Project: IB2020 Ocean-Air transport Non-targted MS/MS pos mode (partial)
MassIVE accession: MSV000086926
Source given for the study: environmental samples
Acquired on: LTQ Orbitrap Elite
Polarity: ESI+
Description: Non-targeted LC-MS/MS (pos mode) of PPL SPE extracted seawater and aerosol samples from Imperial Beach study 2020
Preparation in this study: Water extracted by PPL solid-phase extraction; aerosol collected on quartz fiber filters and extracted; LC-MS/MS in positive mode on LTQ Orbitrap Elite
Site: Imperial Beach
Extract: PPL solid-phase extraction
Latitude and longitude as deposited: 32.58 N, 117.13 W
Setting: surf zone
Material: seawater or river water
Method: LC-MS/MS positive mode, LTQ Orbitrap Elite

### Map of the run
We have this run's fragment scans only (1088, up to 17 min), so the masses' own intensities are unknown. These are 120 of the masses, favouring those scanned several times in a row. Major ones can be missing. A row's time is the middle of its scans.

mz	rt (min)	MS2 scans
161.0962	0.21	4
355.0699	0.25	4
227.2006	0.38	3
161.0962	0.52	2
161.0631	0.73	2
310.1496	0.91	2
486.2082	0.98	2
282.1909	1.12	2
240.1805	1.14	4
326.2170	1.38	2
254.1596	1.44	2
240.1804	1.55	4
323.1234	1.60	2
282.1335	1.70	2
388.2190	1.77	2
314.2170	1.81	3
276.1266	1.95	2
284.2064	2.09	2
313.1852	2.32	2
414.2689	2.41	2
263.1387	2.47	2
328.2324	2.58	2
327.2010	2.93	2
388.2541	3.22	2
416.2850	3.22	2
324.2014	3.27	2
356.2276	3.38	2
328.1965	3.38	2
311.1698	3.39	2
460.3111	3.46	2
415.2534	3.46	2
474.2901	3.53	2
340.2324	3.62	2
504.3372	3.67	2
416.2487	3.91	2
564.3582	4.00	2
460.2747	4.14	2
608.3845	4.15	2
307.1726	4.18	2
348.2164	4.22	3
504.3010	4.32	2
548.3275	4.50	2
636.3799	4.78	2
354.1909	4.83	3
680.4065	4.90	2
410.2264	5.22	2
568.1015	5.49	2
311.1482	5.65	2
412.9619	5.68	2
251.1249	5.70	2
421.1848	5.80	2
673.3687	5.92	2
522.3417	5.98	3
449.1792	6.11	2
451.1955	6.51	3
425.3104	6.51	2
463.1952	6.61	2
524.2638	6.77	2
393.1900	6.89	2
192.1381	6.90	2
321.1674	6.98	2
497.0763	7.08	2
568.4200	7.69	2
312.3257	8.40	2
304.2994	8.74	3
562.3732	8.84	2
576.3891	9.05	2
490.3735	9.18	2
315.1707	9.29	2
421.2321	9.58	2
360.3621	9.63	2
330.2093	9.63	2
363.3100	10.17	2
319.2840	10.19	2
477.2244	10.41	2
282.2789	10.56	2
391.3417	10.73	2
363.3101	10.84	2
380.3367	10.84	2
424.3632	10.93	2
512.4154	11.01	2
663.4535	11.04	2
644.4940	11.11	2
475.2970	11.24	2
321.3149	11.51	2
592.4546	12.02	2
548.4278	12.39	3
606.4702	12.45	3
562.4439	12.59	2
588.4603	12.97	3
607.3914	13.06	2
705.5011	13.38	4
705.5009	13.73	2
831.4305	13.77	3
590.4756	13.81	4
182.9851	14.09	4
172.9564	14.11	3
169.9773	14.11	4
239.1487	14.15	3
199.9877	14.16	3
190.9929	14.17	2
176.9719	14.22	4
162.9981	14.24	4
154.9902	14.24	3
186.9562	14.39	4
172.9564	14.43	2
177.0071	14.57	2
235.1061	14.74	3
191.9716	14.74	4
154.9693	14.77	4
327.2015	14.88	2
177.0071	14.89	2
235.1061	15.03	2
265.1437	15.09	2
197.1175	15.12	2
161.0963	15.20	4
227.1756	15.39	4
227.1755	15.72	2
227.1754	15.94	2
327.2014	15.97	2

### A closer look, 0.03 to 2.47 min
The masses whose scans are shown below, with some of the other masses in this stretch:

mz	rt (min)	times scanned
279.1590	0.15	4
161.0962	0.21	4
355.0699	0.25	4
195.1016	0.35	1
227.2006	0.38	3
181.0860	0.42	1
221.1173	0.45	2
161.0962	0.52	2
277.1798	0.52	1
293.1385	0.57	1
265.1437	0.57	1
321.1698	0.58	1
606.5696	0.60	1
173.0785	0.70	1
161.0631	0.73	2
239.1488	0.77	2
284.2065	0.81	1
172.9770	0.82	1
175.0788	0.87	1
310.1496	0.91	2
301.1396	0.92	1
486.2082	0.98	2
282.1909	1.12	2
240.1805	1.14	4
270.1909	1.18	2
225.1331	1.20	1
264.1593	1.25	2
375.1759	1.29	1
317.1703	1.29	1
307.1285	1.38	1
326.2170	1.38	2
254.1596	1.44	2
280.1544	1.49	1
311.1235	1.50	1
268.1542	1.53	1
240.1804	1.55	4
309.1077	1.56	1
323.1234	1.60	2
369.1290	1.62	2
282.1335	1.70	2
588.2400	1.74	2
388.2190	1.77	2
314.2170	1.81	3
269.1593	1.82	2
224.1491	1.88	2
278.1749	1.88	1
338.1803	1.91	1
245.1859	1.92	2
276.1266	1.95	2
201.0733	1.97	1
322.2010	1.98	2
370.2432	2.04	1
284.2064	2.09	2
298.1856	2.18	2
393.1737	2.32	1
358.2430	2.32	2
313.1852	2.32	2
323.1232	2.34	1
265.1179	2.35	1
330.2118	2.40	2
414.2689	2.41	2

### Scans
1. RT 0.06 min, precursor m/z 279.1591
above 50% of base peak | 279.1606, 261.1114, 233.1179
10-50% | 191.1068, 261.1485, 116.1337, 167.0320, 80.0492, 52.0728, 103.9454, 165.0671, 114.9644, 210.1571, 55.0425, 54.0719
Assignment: Composition C16H23O4+; not identified further. A better scan would help confirm this.

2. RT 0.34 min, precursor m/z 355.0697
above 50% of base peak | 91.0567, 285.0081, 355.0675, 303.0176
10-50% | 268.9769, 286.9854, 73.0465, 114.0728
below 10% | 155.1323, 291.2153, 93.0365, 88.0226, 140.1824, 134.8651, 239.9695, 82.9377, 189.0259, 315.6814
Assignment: Likely siloxane background ion. Estimated probability 0.95.

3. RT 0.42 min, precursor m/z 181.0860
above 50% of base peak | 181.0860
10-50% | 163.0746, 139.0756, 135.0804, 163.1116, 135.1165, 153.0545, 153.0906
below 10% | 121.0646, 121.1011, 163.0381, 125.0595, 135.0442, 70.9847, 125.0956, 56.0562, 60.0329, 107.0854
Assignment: Likely formula C10H12O3 ([M+H]+, ion C10H13O3+). Estimated probability 0.81.
Peak formulas, by exact mass:
- 107.0854: C8H11+ (C2H2O3 lost)
- 121.0646: C8H9O+ (C2H4O2 lost)
- 125.0595: C7H9O2+ (C3H4O lost)
- 125.0956: C8H13O+ (C2O2 lost)
- 135.0442: C8H7O2+ (C2H6O lost)
- 135.0804: C9H11O+ (CH2O2 lost)
- 139.0756: C8H11O2+ (C2H2O lost)
- 153.0545: C8H9O3+ (C2H4 lost)
- 153.0906: C9H13O2+ (CO lost)
- 163.0746: C10H11O2+ (H2O lost)
- 181.0860: C10H13O3+ (precursor)
Ranked candidates for C10H12O3 [M+H]+:
- COc1ccc(CCC(=O)O)cc1 11%
- other 89%

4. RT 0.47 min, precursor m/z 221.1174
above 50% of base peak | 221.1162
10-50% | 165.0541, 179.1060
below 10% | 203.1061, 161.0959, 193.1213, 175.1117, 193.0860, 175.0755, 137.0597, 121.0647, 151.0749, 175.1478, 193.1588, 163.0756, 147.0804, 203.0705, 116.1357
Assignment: Likely formula C13H16O3 ([M+H]+, ion C13H17O3+). Estimated probability 0.79.
Peak formulas, by exact mass:
- 121.0647: C8H9O+ (C5H8O2 lost)
- 137.0597: C8H9O2+ (C5H8O lost)
- 151.0749: C9H11O2+ (C4H6O lost)
- 161.0959: C11H13O+ (C2H4O2 lost)
- 165.0541: C9H9O3+ (C4H8 lost)
- 175.1117: C12H15O+ (CH2O2 lost)
- 179.1060: C11H15O2+ (C2H2O lost)
- 193.0860: C11H13O3+ (C2H4 lost)
- 193.1213: C12H17O2+ (CO lost)
- 203.1061: C13H15O2+ (H2O lost)
- 221.1162: C13H17O3+ (precursor)

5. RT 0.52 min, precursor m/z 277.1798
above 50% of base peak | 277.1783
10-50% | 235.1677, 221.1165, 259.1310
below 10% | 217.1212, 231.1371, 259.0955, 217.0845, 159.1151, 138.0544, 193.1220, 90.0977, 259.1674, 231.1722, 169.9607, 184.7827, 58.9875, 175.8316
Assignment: Best ion formula, uncertain: C17H25O3+. A better scan would help confirm this. Estimated probability 0.79.
Peak formulas, by exact mass:
- 159.1151: C12H15+ (C5H10O3 lost)
- 193.1220: C12H17O2+ (C5H8O lost)
- 217.1212: C14H17O2+ (C3H8O lost)
- 221.1165: C13H17O3+ (C4H8 lost)
- 231.1371: C15H19O2+ (C2H6O lost)
- 235.1677: C15H23O2+ (C2H2O lost)
- 259.1674: C17H23O2+ (H2O lost)
- 277.1783: C17H25O3+ (precursor)

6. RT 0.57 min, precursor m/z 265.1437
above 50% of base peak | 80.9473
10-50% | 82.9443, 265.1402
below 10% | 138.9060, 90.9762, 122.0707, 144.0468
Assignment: Best ion formula, uncertain: C15H21O4+. A better scan would help confirm this. Some main peaks are unassigned, so the spectrum may be mixed.

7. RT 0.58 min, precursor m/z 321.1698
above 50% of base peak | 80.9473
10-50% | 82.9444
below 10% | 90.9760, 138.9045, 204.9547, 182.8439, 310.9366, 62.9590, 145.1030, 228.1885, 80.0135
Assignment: Best ion formula, uncertain: C18H25O5+. A better scan would help confirm this.

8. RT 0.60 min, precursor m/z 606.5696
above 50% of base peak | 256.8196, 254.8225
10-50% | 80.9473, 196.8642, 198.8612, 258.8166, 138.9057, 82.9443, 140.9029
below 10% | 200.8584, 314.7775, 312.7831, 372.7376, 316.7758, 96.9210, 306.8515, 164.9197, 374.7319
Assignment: Likely inorganic or metal-containing ion. Estimated probability 0.80.

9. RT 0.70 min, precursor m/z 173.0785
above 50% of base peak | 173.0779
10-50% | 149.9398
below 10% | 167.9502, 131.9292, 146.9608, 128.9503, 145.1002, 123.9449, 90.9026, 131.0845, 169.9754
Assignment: Best ion formula, uncertain: C6H14NaO4+.

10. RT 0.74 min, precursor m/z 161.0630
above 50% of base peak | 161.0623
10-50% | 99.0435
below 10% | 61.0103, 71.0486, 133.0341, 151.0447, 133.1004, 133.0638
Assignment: Best ion formula, uncertain: C7H13O2S+. A better scan would help confirm this. Estimated probability 0.83.
Peak formulas, by exact mass:
- 61.0103: C2H5S+ (C5H8O2 lost)
- 71.0486: C4H7O+ (C3H6OS lost)
- 99.0435: C5H7O2+ (C2H6S lost)
- 161.0623: C7H13O2S+ (precursor)
Ranked candidates for C7H13O2S [M]+:
- [(E)-4-methoxy-4-oxobut-2-enyl]-dimethylsulfanium, COC(=O)C=CC[S+](C)C 7%
- C=C(C[S+](C)C)C(=O)OC (in silico) 4%
- CC(=O)C(=O)CC[S+](C)C (in silico) 3%
- other 86%

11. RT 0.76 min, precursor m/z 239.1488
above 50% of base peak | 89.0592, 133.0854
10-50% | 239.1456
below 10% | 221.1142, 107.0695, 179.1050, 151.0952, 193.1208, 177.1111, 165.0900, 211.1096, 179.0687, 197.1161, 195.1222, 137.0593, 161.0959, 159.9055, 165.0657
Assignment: Likely pentaethylene glycol, OCCOCCOCCOCCOCCO or a close isomer (C10H22O6, [M+H]+). Estimated probability 0.79. Class: Organooxygen compounds.
Peak formulas, by exact mass:
- 89.0592: C4H9O2+ (C6H14O4 lost)
- 107.0695: C4H11O3+ (C6H12O3 lost)
- 133.0854: C6H13O3+ (C4H10O3 lost)
- 151.0952: C6H15O4+ (C4H8O2 lost)
- 177.1111: C8H17O4+ (C2H6O2 lost)
- 239.1456: C10H23O6+ (precursor)
Ranked candidates for C10H22O6 [M+H]+:
- pentaethylene glycol, OCCOCCOCCOCCOCCO 49%
- other 51%

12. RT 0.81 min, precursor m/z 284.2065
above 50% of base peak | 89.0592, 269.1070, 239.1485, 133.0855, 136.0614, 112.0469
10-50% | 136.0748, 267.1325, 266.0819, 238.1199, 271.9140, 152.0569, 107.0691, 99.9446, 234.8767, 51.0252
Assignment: Composition C12H30NO6+; not identified further. A better scan would help confirm this.

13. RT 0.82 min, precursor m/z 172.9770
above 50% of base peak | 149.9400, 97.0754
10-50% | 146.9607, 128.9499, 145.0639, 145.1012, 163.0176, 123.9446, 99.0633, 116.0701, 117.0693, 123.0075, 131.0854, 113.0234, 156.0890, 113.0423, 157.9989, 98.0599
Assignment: Probably not a sample metabolite as such: iron adduct ion, FeC5H6N2Na+. Estimated probability 0.90.

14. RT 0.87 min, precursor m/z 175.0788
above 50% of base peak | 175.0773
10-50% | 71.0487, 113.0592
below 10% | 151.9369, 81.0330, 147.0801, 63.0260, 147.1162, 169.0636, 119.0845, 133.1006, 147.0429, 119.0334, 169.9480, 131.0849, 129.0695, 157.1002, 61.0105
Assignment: Best ion formula, uncertain: C8H15O2S+. Estimated probability 0.66.
Peak formulas, by exact mass:
- 71.0487: C4H7O+ (C4H8OS lost)
- 81.0330: C5H5O+
- 113.0592: C6H9O2+ (C2H6S lost)
- 175.0773: C8H15O2S+ (precursor)

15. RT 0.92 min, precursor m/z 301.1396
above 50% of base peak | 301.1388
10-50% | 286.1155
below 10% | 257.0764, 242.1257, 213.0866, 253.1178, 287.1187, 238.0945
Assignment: Likely formula C13H20N2O6 ([M+H]+, ion C13H21N2O6+). Estimated probability 0.86.
Peak formulas, by exact mass:
- 213.0866: C9H13N2O4+ (C4H8O2 lost)
- 242.1257: C11H18N2O4+•
- 253.1178: C12H17N2O4+ (CH4O2 lost)
- 257.0764: C10H13N2O6+ (C3H8 lost)
- 286.1155: C12H18N2O6+•
- 301.1388: C13H21N2O6+ (precursor)

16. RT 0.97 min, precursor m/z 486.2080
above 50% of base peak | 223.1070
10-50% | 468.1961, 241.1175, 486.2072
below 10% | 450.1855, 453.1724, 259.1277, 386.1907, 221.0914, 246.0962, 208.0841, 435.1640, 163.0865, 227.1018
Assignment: Best ion formula, uncertain: C21H32N3O10+. Estimated probability 0.59.
Peak formulas, by exact mass:
- 221.0914: C11H13N2O3+
- 223.1070: C11H15N2O3+
- 241.1175: C11H17N2O4+
- 259.1277: C11H19N2O5+
- 386.1907: C17H28N3O7+ (C4H4O3 lost)
- 450.1855: C21H28N3O8+ (2 H2O lost)
- 468.1961: C21H30N3O9+ (H2O lost)
- 486.2072: C21H32N3O10+ (precursor)

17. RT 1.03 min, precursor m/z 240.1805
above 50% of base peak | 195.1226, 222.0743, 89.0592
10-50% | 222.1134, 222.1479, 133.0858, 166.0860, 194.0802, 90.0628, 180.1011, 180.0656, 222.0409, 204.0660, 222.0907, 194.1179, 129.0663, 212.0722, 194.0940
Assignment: Tentatively 3,6,9,12-Tetraoxatetradecan-1-ol, CCOCCOCCOCCOCCO (C10H22O5, [M+NH4]+).

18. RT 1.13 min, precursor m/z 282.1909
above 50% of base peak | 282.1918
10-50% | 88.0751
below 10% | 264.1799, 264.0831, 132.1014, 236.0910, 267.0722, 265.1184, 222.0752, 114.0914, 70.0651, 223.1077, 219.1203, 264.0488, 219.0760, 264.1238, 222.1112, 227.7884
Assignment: Mass differences fit H2O to 264.1799. Candidate ion formulas, none certain: C12H28NO6+ 0.93. Top candidate: [M+H]+ of C12H27NO6. Under C12H28NO6+: assigned product ions: 264.1799 C12H26NO5+, 132.1014 C6H14NO2+, 88.0751 C4H10NO+.

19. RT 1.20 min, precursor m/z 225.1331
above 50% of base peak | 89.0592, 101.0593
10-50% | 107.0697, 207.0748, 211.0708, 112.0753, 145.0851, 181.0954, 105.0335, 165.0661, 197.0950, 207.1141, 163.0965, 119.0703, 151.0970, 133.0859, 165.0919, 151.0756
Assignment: Low-mass fragments fit 163.0965 C8H11N4+, 151.0970 C7H11N4+, 112.0753 C6H10NO+, 107.0697 C4H11O3+, 89.0592 C4H9O2+.

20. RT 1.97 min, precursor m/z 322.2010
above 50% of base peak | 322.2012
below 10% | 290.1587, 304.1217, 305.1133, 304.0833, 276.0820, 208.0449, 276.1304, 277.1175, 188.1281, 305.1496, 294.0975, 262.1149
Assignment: Best ion formula, uncertain: C18H28NO4+. The call may need more than this one scan.

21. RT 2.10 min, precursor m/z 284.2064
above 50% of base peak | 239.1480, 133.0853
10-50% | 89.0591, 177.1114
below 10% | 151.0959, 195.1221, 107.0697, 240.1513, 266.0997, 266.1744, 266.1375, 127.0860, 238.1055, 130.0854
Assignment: Tentatively 3,6,9,12,15-Pentaoxaheptadecan-1-ol, CCOCCOCCOCCOCCOCCO (C12H26O6, [M+NH4]+). Estimated probability 0.54. Class: Organooxygen compounds.
Peak formulas, by exact mass:
- 89.0591: C4H9O2+
- 133.0853: C6H13O3+
- 151.0959: C6H15O4+ (C6H15NO2 lost)
- 195.1221: C8H19O5+ (C4H11NO lost)
- 239.1480: C10H23O6+ (C2H7N lost)
Ranked candidates for C12H26O6 [M+NH4]+:
- 3,6,9,12,15-Pentaoxaheptadecan-1-ol, CCOCCOCCOCCOCCOCCO 54%
- other 46%

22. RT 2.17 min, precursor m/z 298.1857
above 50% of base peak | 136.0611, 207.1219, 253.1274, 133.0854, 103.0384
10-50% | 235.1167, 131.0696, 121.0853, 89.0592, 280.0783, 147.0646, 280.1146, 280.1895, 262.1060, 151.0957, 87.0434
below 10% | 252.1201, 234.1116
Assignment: Likely formula C12H24O7 ([M+NH4]+, ion C12H28NO7+). Estimated probability 0.79.
Peak formulas, by exact mass:
- 87.0434: C4H7O2+
- 89.0592: C4H9O2+
- 103.0384: C4H7O3+
- 121.0853: C5H13O3+ (C7H15NO4 lost)
- 131.0696: C6H11O3+
- 133.0854: C6H13O3+ (C6H15NO4 lost)
- 147.0646: C6H11O4+
- 151.0957: C6H15O4+ (C6H13NO3 lost)
- 207.1219: C9H19O5+ (C3H9NO2 lost)
- 235.1167: C10H19O6+
- 253.1274: C10H21O7+ (C2H7N lost)
Ranked candidates for C12H24O7 [M+NH4]+:
- CCOC(=O)COCCOCCOCCOCCO 26%
- other 74%

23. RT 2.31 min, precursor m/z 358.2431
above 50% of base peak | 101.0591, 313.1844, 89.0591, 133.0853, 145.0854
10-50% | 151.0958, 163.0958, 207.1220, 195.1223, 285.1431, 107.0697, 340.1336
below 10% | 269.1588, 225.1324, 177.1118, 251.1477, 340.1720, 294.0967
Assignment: Likely formula C15H32O8 ([M+NH4]+, ion C15H36NO8+). Estimated probability 0.85.
Peak formulas, by exact mass:
- 89.0591: C4H9O2+
- 101.0591: C5H9O2+
- 107.0697: C4H11O3+
- 133.0853: C6H13O3+
- 145.0854: C7H13O3+
- 151.0958: C6H15O4+
- 163.0958: C7H15O4+
- 177.1118: C8H17O4+
- 195.1223: C8H19O5+ (C7H17NO3 lost)
- 225.1324: C9H21O6+ (C6H15NO2 lost)
- 269.1588: C11H25O7+ (C4H11NO lost)
- 313.1844: C13H29O8+ (C2H7N lost)

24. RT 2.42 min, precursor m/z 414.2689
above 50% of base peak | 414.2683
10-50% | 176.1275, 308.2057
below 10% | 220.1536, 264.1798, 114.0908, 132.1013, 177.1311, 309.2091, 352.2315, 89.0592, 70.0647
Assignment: Likely formula C18H39NO9 ([M+H]+, ion C18H40NO9+). Estimated probability 0.82.
Peak formulas, by exact mass:
- 114.0908: C6H12NO+
- 132.1013: C6H14NO2+
- 176.1275: C8H18NO3+
- 220.1536: C10H22NO4+ (C8H18O5 lost)
- 264.1798: C12H26NO5+ (C6H14O4 lost)
- 308.2057: C14H30NO6+ (C4H10O3 lost)
- 414.2683: C18H40NO9+ (precursor)
Ranked candidates for C18H39NO9 [M+H]+:
- OCCOCCOCCNCCOCCOCCOCCOCCOCCO 19%
- OCCOCCOCCN(CCOCCOCCO)CCOCCOCCO 11%
- OCCOCCOCCOCCOCCN(CCOCCO)CCOCCO (in silico) 3%
- other 67%

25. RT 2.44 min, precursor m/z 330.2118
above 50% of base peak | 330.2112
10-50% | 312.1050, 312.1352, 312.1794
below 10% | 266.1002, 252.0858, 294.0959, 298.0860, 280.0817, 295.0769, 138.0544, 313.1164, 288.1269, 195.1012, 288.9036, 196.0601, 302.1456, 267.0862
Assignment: Best ion formula, uncertain: C13H32NO8+. Another ion of the same compound would help confirm this.

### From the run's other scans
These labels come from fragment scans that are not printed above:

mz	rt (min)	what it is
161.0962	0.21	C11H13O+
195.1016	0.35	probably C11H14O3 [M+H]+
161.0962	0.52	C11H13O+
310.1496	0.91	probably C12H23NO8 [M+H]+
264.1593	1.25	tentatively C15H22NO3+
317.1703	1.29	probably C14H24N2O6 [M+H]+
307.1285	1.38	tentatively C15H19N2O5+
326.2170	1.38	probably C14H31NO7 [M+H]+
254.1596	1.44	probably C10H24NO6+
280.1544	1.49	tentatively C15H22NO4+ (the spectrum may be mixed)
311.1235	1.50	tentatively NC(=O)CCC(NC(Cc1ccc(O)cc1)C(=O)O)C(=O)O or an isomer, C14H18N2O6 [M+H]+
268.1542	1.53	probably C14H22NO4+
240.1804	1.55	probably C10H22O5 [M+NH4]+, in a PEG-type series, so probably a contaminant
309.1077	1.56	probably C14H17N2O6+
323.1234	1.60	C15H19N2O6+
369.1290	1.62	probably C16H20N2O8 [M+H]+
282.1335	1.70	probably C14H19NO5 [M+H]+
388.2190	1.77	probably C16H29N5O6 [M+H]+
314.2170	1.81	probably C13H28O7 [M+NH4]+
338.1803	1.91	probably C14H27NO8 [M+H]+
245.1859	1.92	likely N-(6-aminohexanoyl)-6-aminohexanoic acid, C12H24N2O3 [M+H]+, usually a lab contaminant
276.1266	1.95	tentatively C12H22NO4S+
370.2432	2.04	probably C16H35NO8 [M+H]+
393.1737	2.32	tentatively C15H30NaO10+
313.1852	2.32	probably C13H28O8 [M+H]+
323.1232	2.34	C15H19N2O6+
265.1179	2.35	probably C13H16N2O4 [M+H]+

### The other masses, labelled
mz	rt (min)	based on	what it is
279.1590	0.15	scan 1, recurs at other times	probably C16H23O4+ (perhaps background, or a peak's tail)
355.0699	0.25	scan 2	probably a siloxane background ion
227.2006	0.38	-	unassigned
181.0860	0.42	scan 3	probably C10H12O3 [M+H]+
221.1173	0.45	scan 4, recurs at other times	probably C13H16O3 [M+H]+ (perhaps background, or a peak's tail)
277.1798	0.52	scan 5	tentatively C17H25O3+
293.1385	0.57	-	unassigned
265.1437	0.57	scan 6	tentatively C15H21O4+ (the spectrum may be mixed)
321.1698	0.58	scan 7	tentatively C18H25O5+
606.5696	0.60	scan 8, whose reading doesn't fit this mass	unassigned
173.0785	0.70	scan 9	tentatively C6H14NaO4+
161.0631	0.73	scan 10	tentatively C7H13O2S+
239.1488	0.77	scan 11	likely pentaethylene glycol or an isomer, C10H22O6 [M+H]+, usually a lab contaminant
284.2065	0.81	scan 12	probably C12H30NO6+
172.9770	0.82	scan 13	probably an iron adduct ion
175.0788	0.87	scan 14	tentatively C8H15O2S+
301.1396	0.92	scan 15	probably C13H20N2O6 [M+H]+
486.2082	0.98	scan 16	tentatively C21H32N3O10+
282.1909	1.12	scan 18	unassigned
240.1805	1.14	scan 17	tentatively 3,6,9,12-Tetraoxatetradecan-1-ol, C10H22O5 [M+NH4]+, usually a lab contaminant
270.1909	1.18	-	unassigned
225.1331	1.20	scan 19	unassigned
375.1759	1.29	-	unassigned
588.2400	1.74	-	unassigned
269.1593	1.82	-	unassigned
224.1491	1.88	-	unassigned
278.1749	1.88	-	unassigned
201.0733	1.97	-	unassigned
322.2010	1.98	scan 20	tentatively C18H28NO4+
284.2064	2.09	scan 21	tentatively 3,6,9,12,15-Pentaoxaheptadecan-1-ol, C12H26O6 [M+NH4]+, usually a lab contaminant
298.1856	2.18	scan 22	probably C12H24O7 [M+NH4]+, in a PEG-type series, so probably a contaminant
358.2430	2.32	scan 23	probably C15H32O8 [M+NH4]+
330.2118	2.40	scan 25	tentatively C13H32NO8+
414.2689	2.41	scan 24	probably C18H39NO9 [M+H]+